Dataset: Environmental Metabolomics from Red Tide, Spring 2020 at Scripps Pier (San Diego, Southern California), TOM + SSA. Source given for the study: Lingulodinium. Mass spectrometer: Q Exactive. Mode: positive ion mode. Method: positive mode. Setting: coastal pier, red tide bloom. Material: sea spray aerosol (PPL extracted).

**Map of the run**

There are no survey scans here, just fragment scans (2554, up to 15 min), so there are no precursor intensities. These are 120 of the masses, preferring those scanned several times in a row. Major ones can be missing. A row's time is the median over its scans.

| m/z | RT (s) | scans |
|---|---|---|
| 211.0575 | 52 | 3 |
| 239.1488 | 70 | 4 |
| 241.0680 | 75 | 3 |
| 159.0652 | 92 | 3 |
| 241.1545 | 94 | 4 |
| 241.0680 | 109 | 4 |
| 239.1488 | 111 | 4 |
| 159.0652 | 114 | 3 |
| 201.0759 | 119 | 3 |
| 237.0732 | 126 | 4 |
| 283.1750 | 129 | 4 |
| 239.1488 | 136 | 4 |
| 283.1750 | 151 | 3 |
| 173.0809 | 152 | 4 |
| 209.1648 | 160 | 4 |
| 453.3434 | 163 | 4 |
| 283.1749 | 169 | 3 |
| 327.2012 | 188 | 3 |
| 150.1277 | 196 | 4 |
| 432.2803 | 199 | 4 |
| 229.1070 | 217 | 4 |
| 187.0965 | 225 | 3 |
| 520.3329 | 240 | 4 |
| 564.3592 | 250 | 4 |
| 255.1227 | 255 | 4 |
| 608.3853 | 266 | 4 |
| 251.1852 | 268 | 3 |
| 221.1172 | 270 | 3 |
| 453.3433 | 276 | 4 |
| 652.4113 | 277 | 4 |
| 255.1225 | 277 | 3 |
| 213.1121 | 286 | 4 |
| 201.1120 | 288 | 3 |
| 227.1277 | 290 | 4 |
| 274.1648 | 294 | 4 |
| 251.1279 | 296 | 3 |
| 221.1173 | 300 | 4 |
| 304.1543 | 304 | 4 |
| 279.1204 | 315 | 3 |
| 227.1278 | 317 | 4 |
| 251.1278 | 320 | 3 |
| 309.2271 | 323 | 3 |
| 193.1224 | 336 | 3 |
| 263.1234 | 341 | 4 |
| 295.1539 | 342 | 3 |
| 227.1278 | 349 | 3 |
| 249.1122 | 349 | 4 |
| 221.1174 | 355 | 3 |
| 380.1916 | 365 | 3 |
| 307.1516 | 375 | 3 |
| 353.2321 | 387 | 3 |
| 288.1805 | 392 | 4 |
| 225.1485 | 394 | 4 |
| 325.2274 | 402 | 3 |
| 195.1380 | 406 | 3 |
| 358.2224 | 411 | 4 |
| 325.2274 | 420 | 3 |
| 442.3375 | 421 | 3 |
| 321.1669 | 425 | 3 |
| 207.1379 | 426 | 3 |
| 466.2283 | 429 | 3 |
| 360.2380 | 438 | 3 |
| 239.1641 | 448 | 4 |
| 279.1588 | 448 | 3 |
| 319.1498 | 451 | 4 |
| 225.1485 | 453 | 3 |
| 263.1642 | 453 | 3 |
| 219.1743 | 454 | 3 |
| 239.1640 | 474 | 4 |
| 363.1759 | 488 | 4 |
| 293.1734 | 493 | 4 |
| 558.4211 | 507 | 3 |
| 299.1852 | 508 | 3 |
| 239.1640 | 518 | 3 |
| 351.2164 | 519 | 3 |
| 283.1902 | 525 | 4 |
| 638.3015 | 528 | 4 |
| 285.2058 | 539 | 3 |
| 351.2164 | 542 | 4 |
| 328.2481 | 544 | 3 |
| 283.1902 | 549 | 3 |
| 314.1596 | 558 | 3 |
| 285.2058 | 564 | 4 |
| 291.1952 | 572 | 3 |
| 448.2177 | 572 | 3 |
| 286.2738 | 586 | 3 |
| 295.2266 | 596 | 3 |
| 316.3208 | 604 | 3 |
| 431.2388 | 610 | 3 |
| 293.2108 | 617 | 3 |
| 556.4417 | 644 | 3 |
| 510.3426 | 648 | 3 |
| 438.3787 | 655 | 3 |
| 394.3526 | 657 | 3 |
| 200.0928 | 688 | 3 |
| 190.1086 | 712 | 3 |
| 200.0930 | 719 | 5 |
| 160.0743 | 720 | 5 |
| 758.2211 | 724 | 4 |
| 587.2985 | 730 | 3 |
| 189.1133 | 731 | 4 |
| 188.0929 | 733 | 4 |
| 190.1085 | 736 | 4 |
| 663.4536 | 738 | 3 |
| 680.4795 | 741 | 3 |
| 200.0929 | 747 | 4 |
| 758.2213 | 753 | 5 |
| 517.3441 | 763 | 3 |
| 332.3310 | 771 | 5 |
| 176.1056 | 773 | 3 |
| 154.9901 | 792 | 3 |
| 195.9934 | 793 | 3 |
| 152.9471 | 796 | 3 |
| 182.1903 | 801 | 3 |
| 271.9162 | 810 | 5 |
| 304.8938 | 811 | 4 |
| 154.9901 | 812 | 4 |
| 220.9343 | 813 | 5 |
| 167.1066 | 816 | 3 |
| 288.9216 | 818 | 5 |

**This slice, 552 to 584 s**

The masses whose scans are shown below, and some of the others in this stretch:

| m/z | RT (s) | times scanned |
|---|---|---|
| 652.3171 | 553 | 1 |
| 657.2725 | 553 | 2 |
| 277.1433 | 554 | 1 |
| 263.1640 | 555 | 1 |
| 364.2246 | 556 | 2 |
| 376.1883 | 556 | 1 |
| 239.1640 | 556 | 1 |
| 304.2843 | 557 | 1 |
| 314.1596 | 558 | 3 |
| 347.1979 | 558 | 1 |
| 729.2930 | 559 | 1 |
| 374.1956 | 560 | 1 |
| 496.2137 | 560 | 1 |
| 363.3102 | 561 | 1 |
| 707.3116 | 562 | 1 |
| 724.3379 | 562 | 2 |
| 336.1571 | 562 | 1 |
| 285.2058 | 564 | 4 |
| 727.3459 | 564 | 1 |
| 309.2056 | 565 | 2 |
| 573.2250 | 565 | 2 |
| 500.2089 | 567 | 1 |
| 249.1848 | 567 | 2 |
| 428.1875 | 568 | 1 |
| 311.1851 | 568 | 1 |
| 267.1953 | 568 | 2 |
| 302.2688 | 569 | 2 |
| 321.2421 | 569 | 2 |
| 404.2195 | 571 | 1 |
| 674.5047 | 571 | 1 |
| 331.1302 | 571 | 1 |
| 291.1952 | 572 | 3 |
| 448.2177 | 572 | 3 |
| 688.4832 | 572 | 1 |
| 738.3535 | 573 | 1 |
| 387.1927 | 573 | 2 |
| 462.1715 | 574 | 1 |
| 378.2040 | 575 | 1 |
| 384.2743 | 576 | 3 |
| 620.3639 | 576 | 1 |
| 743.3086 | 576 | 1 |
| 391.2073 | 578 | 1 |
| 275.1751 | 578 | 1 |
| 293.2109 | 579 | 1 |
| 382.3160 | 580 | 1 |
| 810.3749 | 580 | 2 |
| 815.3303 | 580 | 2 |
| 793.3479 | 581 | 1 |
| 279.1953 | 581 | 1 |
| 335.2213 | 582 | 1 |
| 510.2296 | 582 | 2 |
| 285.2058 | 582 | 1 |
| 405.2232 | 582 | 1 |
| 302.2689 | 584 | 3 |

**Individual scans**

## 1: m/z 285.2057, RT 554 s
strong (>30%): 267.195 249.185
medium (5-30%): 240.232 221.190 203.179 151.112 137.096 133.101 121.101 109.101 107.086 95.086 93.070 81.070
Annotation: Composition C16H29O4+; not identified further.
Peaks:
  267.195 C16H27O3+
  249.185 C16H25O2+
  221.190 C15H25O+
  203.179 C15H23+
  151.112 C10H15O+
  137.096 C9H13O+
  109.101 C8H13+
  107.086 C8H11+
  95.086 C7H11+
  93.070 C7H9+
  81.070 C6H9+

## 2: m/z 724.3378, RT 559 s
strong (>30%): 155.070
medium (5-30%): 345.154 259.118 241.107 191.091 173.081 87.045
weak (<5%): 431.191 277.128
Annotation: C32H54NO17+; most likely C32H50O17 as [M+NH4]+. No structure assigned. Likely class: Carboxylic acids and derivatives.
Chance of each structure for C32H50O17 [M+NH4]+:
  CC(O)CC(=O)OC(C)CC(=O)OC(C)CC(=O)OC(C)CC(=O)OC(C)CC(=O)OC(C)CC(=O)OC(C)CC(=O)OC(C)CC(=O)O (in silico), p=0.24
  other, p=0.76
Peaks:
  431.191 C20H31O10+
  345.154 C16H25O8+
  277.128 C12H21O7+
  259.118 C12H19O6+
  241.107 C12H17O5+
  191.091 C8H15O5+
  173.081 C8H13O4+
  155.070 C8H11O3+
  87.045 C4H7O2+

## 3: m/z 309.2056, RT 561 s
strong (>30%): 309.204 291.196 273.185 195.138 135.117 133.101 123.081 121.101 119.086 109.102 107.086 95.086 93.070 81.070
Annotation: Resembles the [M+H-2H2O]+ spectrum of FA 18:2;O3 (m/z 293.2111); the precursor differs by +O. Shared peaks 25, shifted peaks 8. That gives C18H29O4+. The link is tentative.
Peaks:
  309.204 C18H29O4+ (precursor)
  291.196 C18H27O3+
  273.185 C18H25O2+
  135.117 C10H15+
  119.086 C9H11+
  109.102 C8H13+
  107.086 C8H11+
  95.086 C7H11+
  93.070 C7H9+
  81.070 C6H9+

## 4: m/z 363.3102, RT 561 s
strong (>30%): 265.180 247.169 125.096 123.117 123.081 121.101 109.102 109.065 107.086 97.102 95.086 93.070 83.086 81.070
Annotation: Candidate ion formulas, none certain: C20H43O5+ 0.70. The first would be C20H42O5 as [M+H]+. Assuming C20H43O5+: peaks explained: 125.096 C8H13O+, 123.117 C9H15+, 109.102 C8H13+, 109.065 C7H9O+, 107.086 C8H11+, 97.102 C7H13+, 95.086 C7H11+, 93.070 C7H9+, 83.086 C6H11+, 81.070 C6H9+.

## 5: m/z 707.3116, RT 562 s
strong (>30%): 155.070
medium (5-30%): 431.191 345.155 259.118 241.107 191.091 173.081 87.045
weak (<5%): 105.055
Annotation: Comes out with scan 2, and together they fit one molecule, C32H50O17, as [M+NH4]+ there and [M+H]+ here. The ion is then C32H51O17+.
Chance of each structure for C32H50O17 [M+H]+:
  CC(O)CC(=O)OC(C)CC(=O)OC(C)CC(=O)OC(C)CC(=O)OC(C)CC(=O)OC(C)CC(=O)OC(C)CC(=O)OC(C)CC(=O)O (in silico), p=0.21
  CCC(O)C(=O)OC(CC)C(=O)OC(CC)C(=O)OC(CC)C(=O)OC(CC)C(=O)OC(CC)C(=O)OC(CC)C(=O)OC(CC)C(=O)O, p=0.05
  other, p=0.74
Peaks:
  431.191 C20H31O10+
  345.155 C16H25O8+
  259.118 C12H19O6+
  241.107 C12H17O5+
  191.091 C8H15O5+
  173.081 C8H13O4+
  155.070 C8H11O3+
  105.055 C4H9O3+
  87.045 C4H7O2+

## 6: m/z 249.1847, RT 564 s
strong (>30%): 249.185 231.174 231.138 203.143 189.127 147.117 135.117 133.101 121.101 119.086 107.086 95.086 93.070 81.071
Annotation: Composition C16H25O2+; not identified further.
Peaks:
  249.185 C16H25O2+ (precursor)
  203.143 C14H19O+
  189.127 C13H17O+
  147.117 C11H15+
  135.117 C10H15+
  119.086 C9H11+
  107.086 C8H11+
  95.086 C7H11+
  93.070 C7H9+
  81.071 C6H9+

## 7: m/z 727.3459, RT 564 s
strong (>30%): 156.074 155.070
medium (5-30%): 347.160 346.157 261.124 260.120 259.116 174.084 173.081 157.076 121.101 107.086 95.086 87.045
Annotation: Small ions: 155.070 C8H11O3+, 107.086 C8H11+, 95.086 C7H11+, 87.045 C4H7O2+.

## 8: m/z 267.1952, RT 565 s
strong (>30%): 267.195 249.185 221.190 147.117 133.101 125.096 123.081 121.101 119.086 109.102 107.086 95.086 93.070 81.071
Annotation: Composition C16H27O3+; not identified further.
Peaks:
  267.195 C16H27O3+ (precursor)
  249.185 C16H25O2+
  221.190 C15H25O+
  147.117 C11H15+
  125.096 C8H13O+
  119.086 C9H11+
  109.102 C8H13+
  107.086 C8H11+
  95.086 C7H11+
  93.070 C7H9+
  81.071 C6H9+

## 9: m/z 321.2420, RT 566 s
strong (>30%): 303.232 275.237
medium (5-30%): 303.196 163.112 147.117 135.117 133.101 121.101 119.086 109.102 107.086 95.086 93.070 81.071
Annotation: C20H33O3+; most likely C20H32O3 as [M+H]+. No structure assigned.
Chance of each structure for C20H32O3 [M+H]+:
  12,15-Epoxy-13,14-dimethyloctadeca-12,14,16-trienoic acid, CC=Cc1oc(CCCCCCCCCCC(=O)O)c(C)c1C, p=0.39
  6-Oxocativic acid, CC1=CC(=O)C2C(C)(C)CCCC2(C)C1CCC(C)CC(=O)O, p=0.06
  other, p=0.55
Peaks:
  303.232 C20H31O2+
  275.237 C19H31O+
  163.112 C11H15O+
  147.117 C11H15+
  135.117 C10H15+
  119.086 C9H11+
  109.102 C8H13+
  107.086 C8H11+
  95.086 C7H11+
  93.070 C7H9+
  81.071 C6H9+

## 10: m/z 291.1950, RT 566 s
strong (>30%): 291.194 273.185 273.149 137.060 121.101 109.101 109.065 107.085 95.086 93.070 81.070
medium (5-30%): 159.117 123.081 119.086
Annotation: Composition C18H27O3+; not identified further.
Peaks:
  291.194 C18H27O3+ (precursor)
  273.185 C18H25O2+
  159.117 C12H15+
  137.060 C8H9O2+
  119.086 C9H11+
  109.101 C8H13+
  109.065 C7H9O+
  107.085 C8H11+
  95.086 C7H11+
  93.070 C7H9+
  81.070 C6H9+

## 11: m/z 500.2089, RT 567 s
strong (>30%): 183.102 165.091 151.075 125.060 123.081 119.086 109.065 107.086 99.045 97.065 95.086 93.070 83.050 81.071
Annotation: Small ions: 125.060 C7H9O2+, 119.086 C9H11+, 109.065 C7H9O+, 107.086 C8H11+, 99.045 C5H7O2+, 97.065 C6H9O+, 95.086 C7H11+, 93.070 C7H9+, 83.050 C5H7O+, 81.071 C6H9+.

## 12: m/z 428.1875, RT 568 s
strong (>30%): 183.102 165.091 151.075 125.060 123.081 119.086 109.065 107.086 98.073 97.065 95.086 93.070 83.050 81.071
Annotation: Small ions: 125.060 C7H9O2+, 119.086 C9H11+, 109.065 C7H9O+, 107.086 C8H11+, 97.065 C6H9O+, 95.086 C7H11+, 93.070 C7H9+, 83.050 C5H7O+, 81.071 C6H9+.

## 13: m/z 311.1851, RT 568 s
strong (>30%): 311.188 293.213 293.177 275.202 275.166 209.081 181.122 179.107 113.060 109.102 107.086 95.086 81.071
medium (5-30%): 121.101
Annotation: Composition C17H27O5+; not identified further.
Peaks:
  311.188 C17H27O5+ (precursor)
  275.166 C17H23O3+
  209.081 C11H13O4+
  181.122 C11H17O2+
  179.107 C11H15O2+
  113.060 C6H9O2+
  109.102 C8H13+
  107.086 C8H11+
  95.086 C7H11+
  81.071 C6H9+

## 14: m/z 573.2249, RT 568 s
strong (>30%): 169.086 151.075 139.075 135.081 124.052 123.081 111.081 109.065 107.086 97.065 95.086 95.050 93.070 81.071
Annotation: Small ions: 111.081 C7H11O+, 109.065 C7H9O+, 107.086 C8H11+, 97.065 C6H9O+, 95.086 C7H11+, 95.050 C6H7O+, 93.070 C7H9+, 81.071 C6H9+. Candidate ion formulas, none certain: C20H37N4O15+ 0.23.

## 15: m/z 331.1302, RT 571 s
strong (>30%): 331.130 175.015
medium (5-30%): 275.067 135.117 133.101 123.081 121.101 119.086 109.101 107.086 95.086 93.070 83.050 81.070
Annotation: Ion formula probably C12H24N2NaO5S+. The call may need more than this one scan.
Peaks:
  331.130 C12H24N2NaO5S+ (precursor)
  275.067 C8H16N2NaO5S+
  135.117 C10H15+
  119.086 C9H11+
  109.101 C8H13+
  107.086 C8H11+
  95.086 C7H11+
  93.070 C7H9+
  83.050 C5H7O+
  81.070 C6H9+

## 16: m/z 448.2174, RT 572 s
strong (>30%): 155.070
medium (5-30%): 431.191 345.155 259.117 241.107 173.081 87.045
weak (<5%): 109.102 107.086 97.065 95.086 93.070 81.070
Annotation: [M+NH4]+ of C20H30O10; best candidate, uncertain: CC1CC(=O)OC(C)CC(=O)OC(C)CC(=O)OC(C)CC(=O)OC(C)CC(=O)O1.
Chance of each structure for C20H30O10 [M+NH4]+:
  CC1CC(=O)OC(C)CC(=O)OC(C)CC(=O)OC(C)CC(=O)OC(C)CC(=O)O1, p=0.63
  CCC1OC(=O)C(CC)OC(=O)C(CC)OC(=O)C(CC)OC(=O)C(CC)OC1=O, p=0.03
  other, p=0.34
Peaks:
  431.191 C20H31O10+
  345.155 C16H25O8+
  259.117 C12H19O6+
  241.107 C12H17O5+
  173.081 C8H13O4+
  155.070 C8H11O3+
  95.086 C7H11+
  87.045 C4H7O2+
  81.070 C6H9+

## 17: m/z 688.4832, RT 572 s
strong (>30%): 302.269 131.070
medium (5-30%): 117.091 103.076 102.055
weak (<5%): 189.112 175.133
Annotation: Composition C33H70NO13+; not identified further.
Peaks:
  302.269 C17H36NO3+
  189.112 C9H17O4+
  175.133 C9H19O3+
  131.070 C6H11O3+
  117.091 C6H13O2+
  103.076 C5H11O2+

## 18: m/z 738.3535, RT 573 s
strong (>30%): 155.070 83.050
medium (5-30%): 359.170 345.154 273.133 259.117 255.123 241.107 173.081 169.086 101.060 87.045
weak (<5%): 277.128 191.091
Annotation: C33H56NO17+; most likely C33H52O17 as [M+NH4]+. No structure assigned.
Peaks:
  359.170 C17H27O8+
  345.154 C16H25O8+
  273.133 C13H21O6+
  259.117 C12H19O6+
  255.123 C13H19O5+
  241.107 C12H17O5+
  191.091 C8H15O5+
  173.081 C8H13O4+
  169.086 C9H13O3+
  155.070 C8H11O3+
  101.060 C5H9O2+
  87.045 C4H7O2+
  83.050 C5H7O+

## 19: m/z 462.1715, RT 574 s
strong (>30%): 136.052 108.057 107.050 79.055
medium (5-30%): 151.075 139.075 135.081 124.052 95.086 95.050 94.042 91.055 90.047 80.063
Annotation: Small ions: 107.050 C7H7O+, 95.086 C7H11+, 95.050 C6H7O+, 91.055 C7H7+, 79.055 C6H7+. Candidate ion formulas, none certain: C18H28N3O11+ 0.39.

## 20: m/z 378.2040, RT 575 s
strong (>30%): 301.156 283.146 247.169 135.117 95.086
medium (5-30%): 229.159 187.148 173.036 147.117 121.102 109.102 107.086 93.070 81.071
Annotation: Small ions: 147.117 C11H15+, 135.117 C10H15+, 109.102 C8H13+, 107.086 C8H11+, 95.086 C7H11+, 93.070 C7H9+, 81.071 C6H9+. Candidate ion formulas, none certain: C17H33NO6P+ 0.13.

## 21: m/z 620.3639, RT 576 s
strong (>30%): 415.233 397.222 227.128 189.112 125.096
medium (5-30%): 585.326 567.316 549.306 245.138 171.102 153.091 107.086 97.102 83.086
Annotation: Ion formula probably C30H54NO12+.
Peaks:
  585.326 C30H49O11+
  567.316 C30H47O10+
  549.306 C30H45O9+
  415.233 C21H35O8+
  397.222 C21H33O7+
  245.138 C12H21O5+
  227.128 C12H19O4+
  189.112 C9H17O4+
  171.102 C9H15O3+
  153.091 C9H13O2+
  125.096 C8H13O+
  107.086 C8H11+
  97.102 C7H13+
  83.086 C6H11+

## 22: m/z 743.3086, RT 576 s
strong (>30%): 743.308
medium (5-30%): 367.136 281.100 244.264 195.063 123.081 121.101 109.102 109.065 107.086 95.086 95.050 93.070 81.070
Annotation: Comes out with scan 18, and together they fit one molecule, C33H52O17, as [M+NH4]+ there and [M+Na]+ here. The ion is then C33H52NaO17+.
Chance of each structure for C33H52O17 [M+Na]+:
  COC(=O)CC(C)OC(=O)CC(C)OC(=O)CC(C)OC(=O)CC(C)OC(=O)CC(C)OC(=O)CC(C)OC(=O)CC(C)OC(=O)CC(C)O (in silico), p=0.13
  other, p=0.87
Peaks:
  743.308 C33H52NaO17+ (precursor)
  367.136 C16H24NaO8+
  281.100 C12H18NaO6+
  195.063 C8H12NaO4+
  109.102 C8H13+
  109.065 C7H9O+
  107.086 C8H11+
  95.086 C7H11+
  95.050 C6H7O+
  93.070 C7H9+
  81.070 C6H9+

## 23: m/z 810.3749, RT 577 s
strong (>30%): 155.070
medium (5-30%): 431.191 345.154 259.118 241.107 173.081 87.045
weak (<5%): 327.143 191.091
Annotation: [M+NH4]+ of C36H56O19, probably CC(O)CC(=O)OC(C)CC(=O)OC(C)CC(=O)OC(C)CC(=O)OC(C)CC(=O)OC(C)CC(=O)OC(C)CC(=O)OC(C)CC(=O)OC(C)CC(=O)O. Likely class: Carboxylic acids and derivatives.
Chance of each structure for C36H56O19 [M+NH4]+:
  CC(O)CC(=O)OC(C)CC(=O)OC(C)CC(=O)OC(C)CC(=O)OC(C)CC(=O)OC(C)CC(=O)OC(C)CC(=O)OC(C)CC(=O)OC(C)CC(=O)O, p=0.75
  other, p=0.25
Peaks:
  431.191 C20H31O10+
  345.154 C16H25O8+
  259.118 C12H19O6+
  241.107 C12H17O5+
  191.091 C8H15O5+
  173.081 C8H13O4+
  155.070 C8H11O3+
  87.045 C4H7O2+

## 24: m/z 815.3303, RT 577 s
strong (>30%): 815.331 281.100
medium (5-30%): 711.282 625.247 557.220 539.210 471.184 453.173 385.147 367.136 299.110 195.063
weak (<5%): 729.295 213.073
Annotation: Appears at about the same time as scan 23, and together they fit one molecule, C36H56O19, as [M+NH4]+ there and [M+Na]+ here. [M+Na]+ of C36H56O19, probably CC(O)CC(=O)OC(C)CC(=O)OC(C)CC(=O)OC(C)CC(=O)OC(C)CC(=O)OC(C)CC(=O)OC(C)CC(=O)OC(C)CC(=O)OC(C)CC(=O)O. Likely class: Carboxylic acids and derivatives.
Chance of each structure for C36H56O19 [M+Na]+:
  CC(O)CC(=O)OC(C)CC(=O)OC(C)CC(=O)OC(C)CC(=O)OC(C)CC(=O)OC(C)CC(=O)OC(C)CC(=O)OC(C)CC(=O)OC(C)CC(=O)O, p=0.78
  other, p=0.22
Peaks:
  815.331 C36H56NaO19+ (precursor)
  729.295 C32H50NaO17+
  625.247 C28H42NaO14+
  557.220 C24H38NaO13+
  539.210 C24H36NaO12+
  471.184 C20H32NaO11+
  453.173 C20H30NaO10+
  385.147 C16H26NaO9+
  367.136 C16H24NaO8+
  299.110 C12H20NaO7+
  281.100 C12H18NaO6+
  213.073 C8H14NaO5+
  195.063 C8H12NaO4+

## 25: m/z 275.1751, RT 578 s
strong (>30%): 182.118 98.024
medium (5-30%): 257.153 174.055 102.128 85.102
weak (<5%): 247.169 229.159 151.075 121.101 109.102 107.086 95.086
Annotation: C16H23N2O2+; most likely C16H22N2O2 as [M+H]+. No structure assigned. Likely class: Benzene and substituted derivatives.
Peaks:
  182.118 C10H16NO2+
  174.055 C10H8NO2+
  151.075 C9H11O2+
  102.128 C6H16N+
  98.024 C4H4NO2+
  95.086 C7H11+
  85.102 C6H13+

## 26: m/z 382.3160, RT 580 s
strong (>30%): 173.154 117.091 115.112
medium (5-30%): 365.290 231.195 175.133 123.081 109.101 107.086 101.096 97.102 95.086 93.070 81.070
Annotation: C19H44NO6+; most likely C19H40O6 as [M+NH4]+. No structure assigned. Likely class: Organooxygen compounds.
Chance of each structure for C19H40O6 [M+NH4]+:
  5,8,11,14-tetramethyl-4,7,10,13,16-pentaoxaicosan-2-ol, CCCCOCC(C)OCC(C)OCC(C)OCC(C)OCC(C)O, p=0.07
  CCCCOC(C)COC(C)COC(C)COC(C)COC(C)CO, p=0.04
  other, p=0.89
Peaks:
  365.290 C19H41O6+
  175.133 C9H19O3+
  173.154 C10H21O2+
  117.091 C6H13O2+
  115.112 C7H15O+
  109.101 C8H13+
  107.086 C8H11+
  101.096 C6H13O+
  97.102 C7H13+
  95.086 C7H11+
  93.070 C7H9+
  81.070 C6H9+

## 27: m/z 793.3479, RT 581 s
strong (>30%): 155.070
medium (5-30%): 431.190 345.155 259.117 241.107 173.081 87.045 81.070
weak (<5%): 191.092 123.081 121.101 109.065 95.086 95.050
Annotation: Comes out with scan 23, and the two masses fit one molecule, C36H56O19, as [M+NH4]+ there and [M+H]+ here. [M+H]+ of C36H56O19; best candidate, uncertain: CC(O)CC(=O)OC(C)CC(=O)OC(C)CC(=O)OC(C)CC(=O)OC(C)CC(=O)OC(C)CC(=O)OC(C)CC(=O)OC(C)CC(=O)OC(C)CC(=O)O. Likely class: Carboxylic acids and derivatives.
Chance of each structure for C36H56O19 [M+H]+:
  CC(O)CC(=O)OC(C)CC(=O)OC(C)CC(=O)OC(C)CC(=O)OC(C)CC(=O)OC(C)CC(=O)OC(C)CC(=O)OC(C)CC(=O)OC(C)CC(=O)O, p=0.53
  other, p=0.47
Peaks:
  345.155 C16H25O8+
  259.117 C12H19O6+
  241.107 C12H17O5+
  191.092 C8H15O5+
  173.081 C8H13O4+
  155.070 C8H11O3+
  109.065 C7H9O+
  95.086 C7H11+
  95.050 C6H7O+
  87.045 C4H7O2+
  81.070 C6H9+

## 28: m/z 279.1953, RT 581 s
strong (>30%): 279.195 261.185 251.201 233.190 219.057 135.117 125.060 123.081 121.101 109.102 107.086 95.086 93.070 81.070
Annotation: Composition C17H27O3+; not identified further.
Peaks:
  279.195 C17H27O3+ (precursor)
  261.185 C17H25O2+
  251.201 C16H27O2+
  233.190 C16H25O+
  135.117 C10H15+
  125.060 C7H9O2+
  109.102 C8H13+
  107.086 C8H11+
  95.086 C7H11+
  93.070 C7H9+
  81.070 C6H9+

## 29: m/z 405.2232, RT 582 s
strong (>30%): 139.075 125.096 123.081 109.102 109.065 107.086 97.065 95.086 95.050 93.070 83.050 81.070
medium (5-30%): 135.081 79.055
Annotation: Ion formula probably C21H34NaO6+. Another ion of the same compound would help confirm this.
Peaks:
  139.075 C8H11O2+
  125.096 C8H13O+
  109.102 C8H13+
  109.065 C7H9O+
  107.086 C8H11+
  97.065 C6H9O+
  95.086 C7H11+
  95.050 C6H7O+
  93.070 C7H9+
  83.050 C5H7O+
  81.070 C6H9+
  79.055 C6H7+

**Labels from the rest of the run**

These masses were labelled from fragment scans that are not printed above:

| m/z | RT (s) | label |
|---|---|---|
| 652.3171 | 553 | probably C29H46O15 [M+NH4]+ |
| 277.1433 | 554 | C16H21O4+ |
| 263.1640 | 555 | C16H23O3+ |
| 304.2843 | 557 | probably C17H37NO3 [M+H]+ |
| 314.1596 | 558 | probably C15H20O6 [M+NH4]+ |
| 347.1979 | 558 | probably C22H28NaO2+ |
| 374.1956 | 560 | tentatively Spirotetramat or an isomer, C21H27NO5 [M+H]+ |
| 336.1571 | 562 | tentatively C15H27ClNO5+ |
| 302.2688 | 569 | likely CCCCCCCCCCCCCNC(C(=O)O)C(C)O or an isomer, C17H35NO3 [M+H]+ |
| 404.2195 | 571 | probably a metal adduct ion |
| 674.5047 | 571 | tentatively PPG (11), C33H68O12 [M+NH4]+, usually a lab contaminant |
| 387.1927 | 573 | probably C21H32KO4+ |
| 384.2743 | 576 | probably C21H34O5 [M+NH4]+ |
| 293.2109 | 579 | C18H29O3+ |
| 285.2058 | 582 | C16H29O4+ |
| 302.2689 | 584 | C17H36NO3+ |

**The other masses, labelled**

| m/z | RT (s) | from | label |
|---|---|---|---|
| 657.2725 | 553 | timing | probably [M+Na]+ of the molecule that gives 652.3171 (C29H46O15) |
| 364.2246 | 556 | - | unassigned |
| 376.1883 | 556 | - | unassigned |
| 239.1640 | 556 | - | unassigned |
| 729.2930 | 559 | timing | probably [M+Na]+ of the molecule that gives 707.3116 (C32H50O17) |
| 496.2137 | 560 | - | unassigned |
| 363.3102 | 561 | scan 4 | unassigned |
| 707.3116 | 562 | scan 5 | probably C32H50O17 [M+H]+ |
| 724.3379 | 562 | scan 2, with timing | probably [M+NH4]+ of the molecule that gives 707.3116 (C32H50O17) |
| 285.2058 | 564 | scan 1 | C16H29O4+ |
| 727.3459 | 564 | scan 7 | unassigned |
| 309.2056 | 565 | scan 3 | C18H29O4+ |
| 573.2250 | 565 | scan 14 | unassigned |
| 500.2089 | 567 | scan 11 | unassigned |
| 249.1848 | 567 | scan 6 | C16H25O2+ |
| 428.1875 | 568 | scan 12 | unassigned |
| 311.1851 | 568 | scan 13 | C17H27O5+ |
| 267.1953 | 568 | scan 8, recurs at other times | C16H27O3+ (perhaps background, or a peak's tail) |
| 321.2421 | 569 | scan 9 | probably C20H32O3 [M+H]+ |
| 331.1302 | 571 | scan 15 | tentatively C12H24N2NaO5S+ |
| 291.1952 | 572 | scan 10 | C18H27O3+ |
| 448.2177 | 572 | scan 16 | tentatively CC1CC(=O)OC(C)CC(=O)OC(C)CC(=O)OC(C)CC(=O)OC(C)CC(=O)O1, C20H30O10 [M+NH4]+, usually a lab contaminant |
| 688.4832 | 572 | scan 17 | C33H70NO13+ |
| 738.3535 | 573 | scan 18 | probably C33H52O17 [M+NH4]+ |
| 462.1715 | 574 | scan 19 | unassigned |
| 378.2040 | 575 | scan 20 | unassigned |
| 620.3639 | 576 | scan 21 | tentatively C30H54NO12+ |
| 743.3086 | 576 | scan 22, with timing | probably [M+Na]+ of the molecule that gives 738.3535 (C33H52O17) |
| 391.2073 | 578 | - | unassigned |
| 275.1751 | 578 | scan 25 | probably C16H22N2O2 [M+H]+ |
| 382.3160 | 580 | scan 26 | probably C19H40O6 [M+NH4]+ |
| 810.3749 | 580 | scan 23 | likely CC(O)CC(=O)OC(C)CC(=O)OC(C)CC(=O)OC(C)CC(=O)OC(C)CC(=O)OC(C)CC(=O)OC(C)CC(=O)OC(C)CC(=O)OC(C)CC(=O)O, C36H56O19 [M+NH4]+, usually a lab contaminant |
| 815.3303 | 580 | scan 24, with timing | probably [M+Na]+ of the molecule that gives 810.3749 (C36H56O19), usually a lab contaminant |
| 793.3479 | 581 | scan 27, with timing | probably [M+H]+ of the molecule that gives 810.3749 (C36H56O19), usually a lab contaminant |
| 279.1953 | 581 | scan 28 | C17H27O3+ |
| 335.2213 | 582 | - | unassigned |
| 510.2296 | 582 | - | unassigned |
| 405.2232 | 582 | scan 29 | tentatively C21H34NaO6+ |

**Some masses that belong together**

- At 553 s, 2 masses probably come from one molecule, C29H46O15: 652.3171 [M+NH4]+ and 657.2725 [M+Na]+.
- At 562 s, 3 masses probably come from one molecule, C32H50O17: 707.3116 [M+H]+, 729.2930 [M+Na]+ and 724.3379 [M+NH4]+.
- At 573 s, 2 masses probably come from one molecule, C33H52O17: 738.3535 [M+NH4]+ and 743.3086 [M+Na]+.
- At 580 s, 3 masses probably come from one molecule, likely CC(O)CC(=O)OC(C)CC(=O)OC(C)CC(=O)OC(C)CC(=O)OC(C)CC(=O)OC(C)CC(=O)OC(C)CC(=O)OC(C)CC(=O)OC(C)CC(=O)O (C36H56O19), usually a lab contaminant: 810.3749 [M+NH4]+, 793.3479 [M+H]+ and 815.3303 [M+Na]+.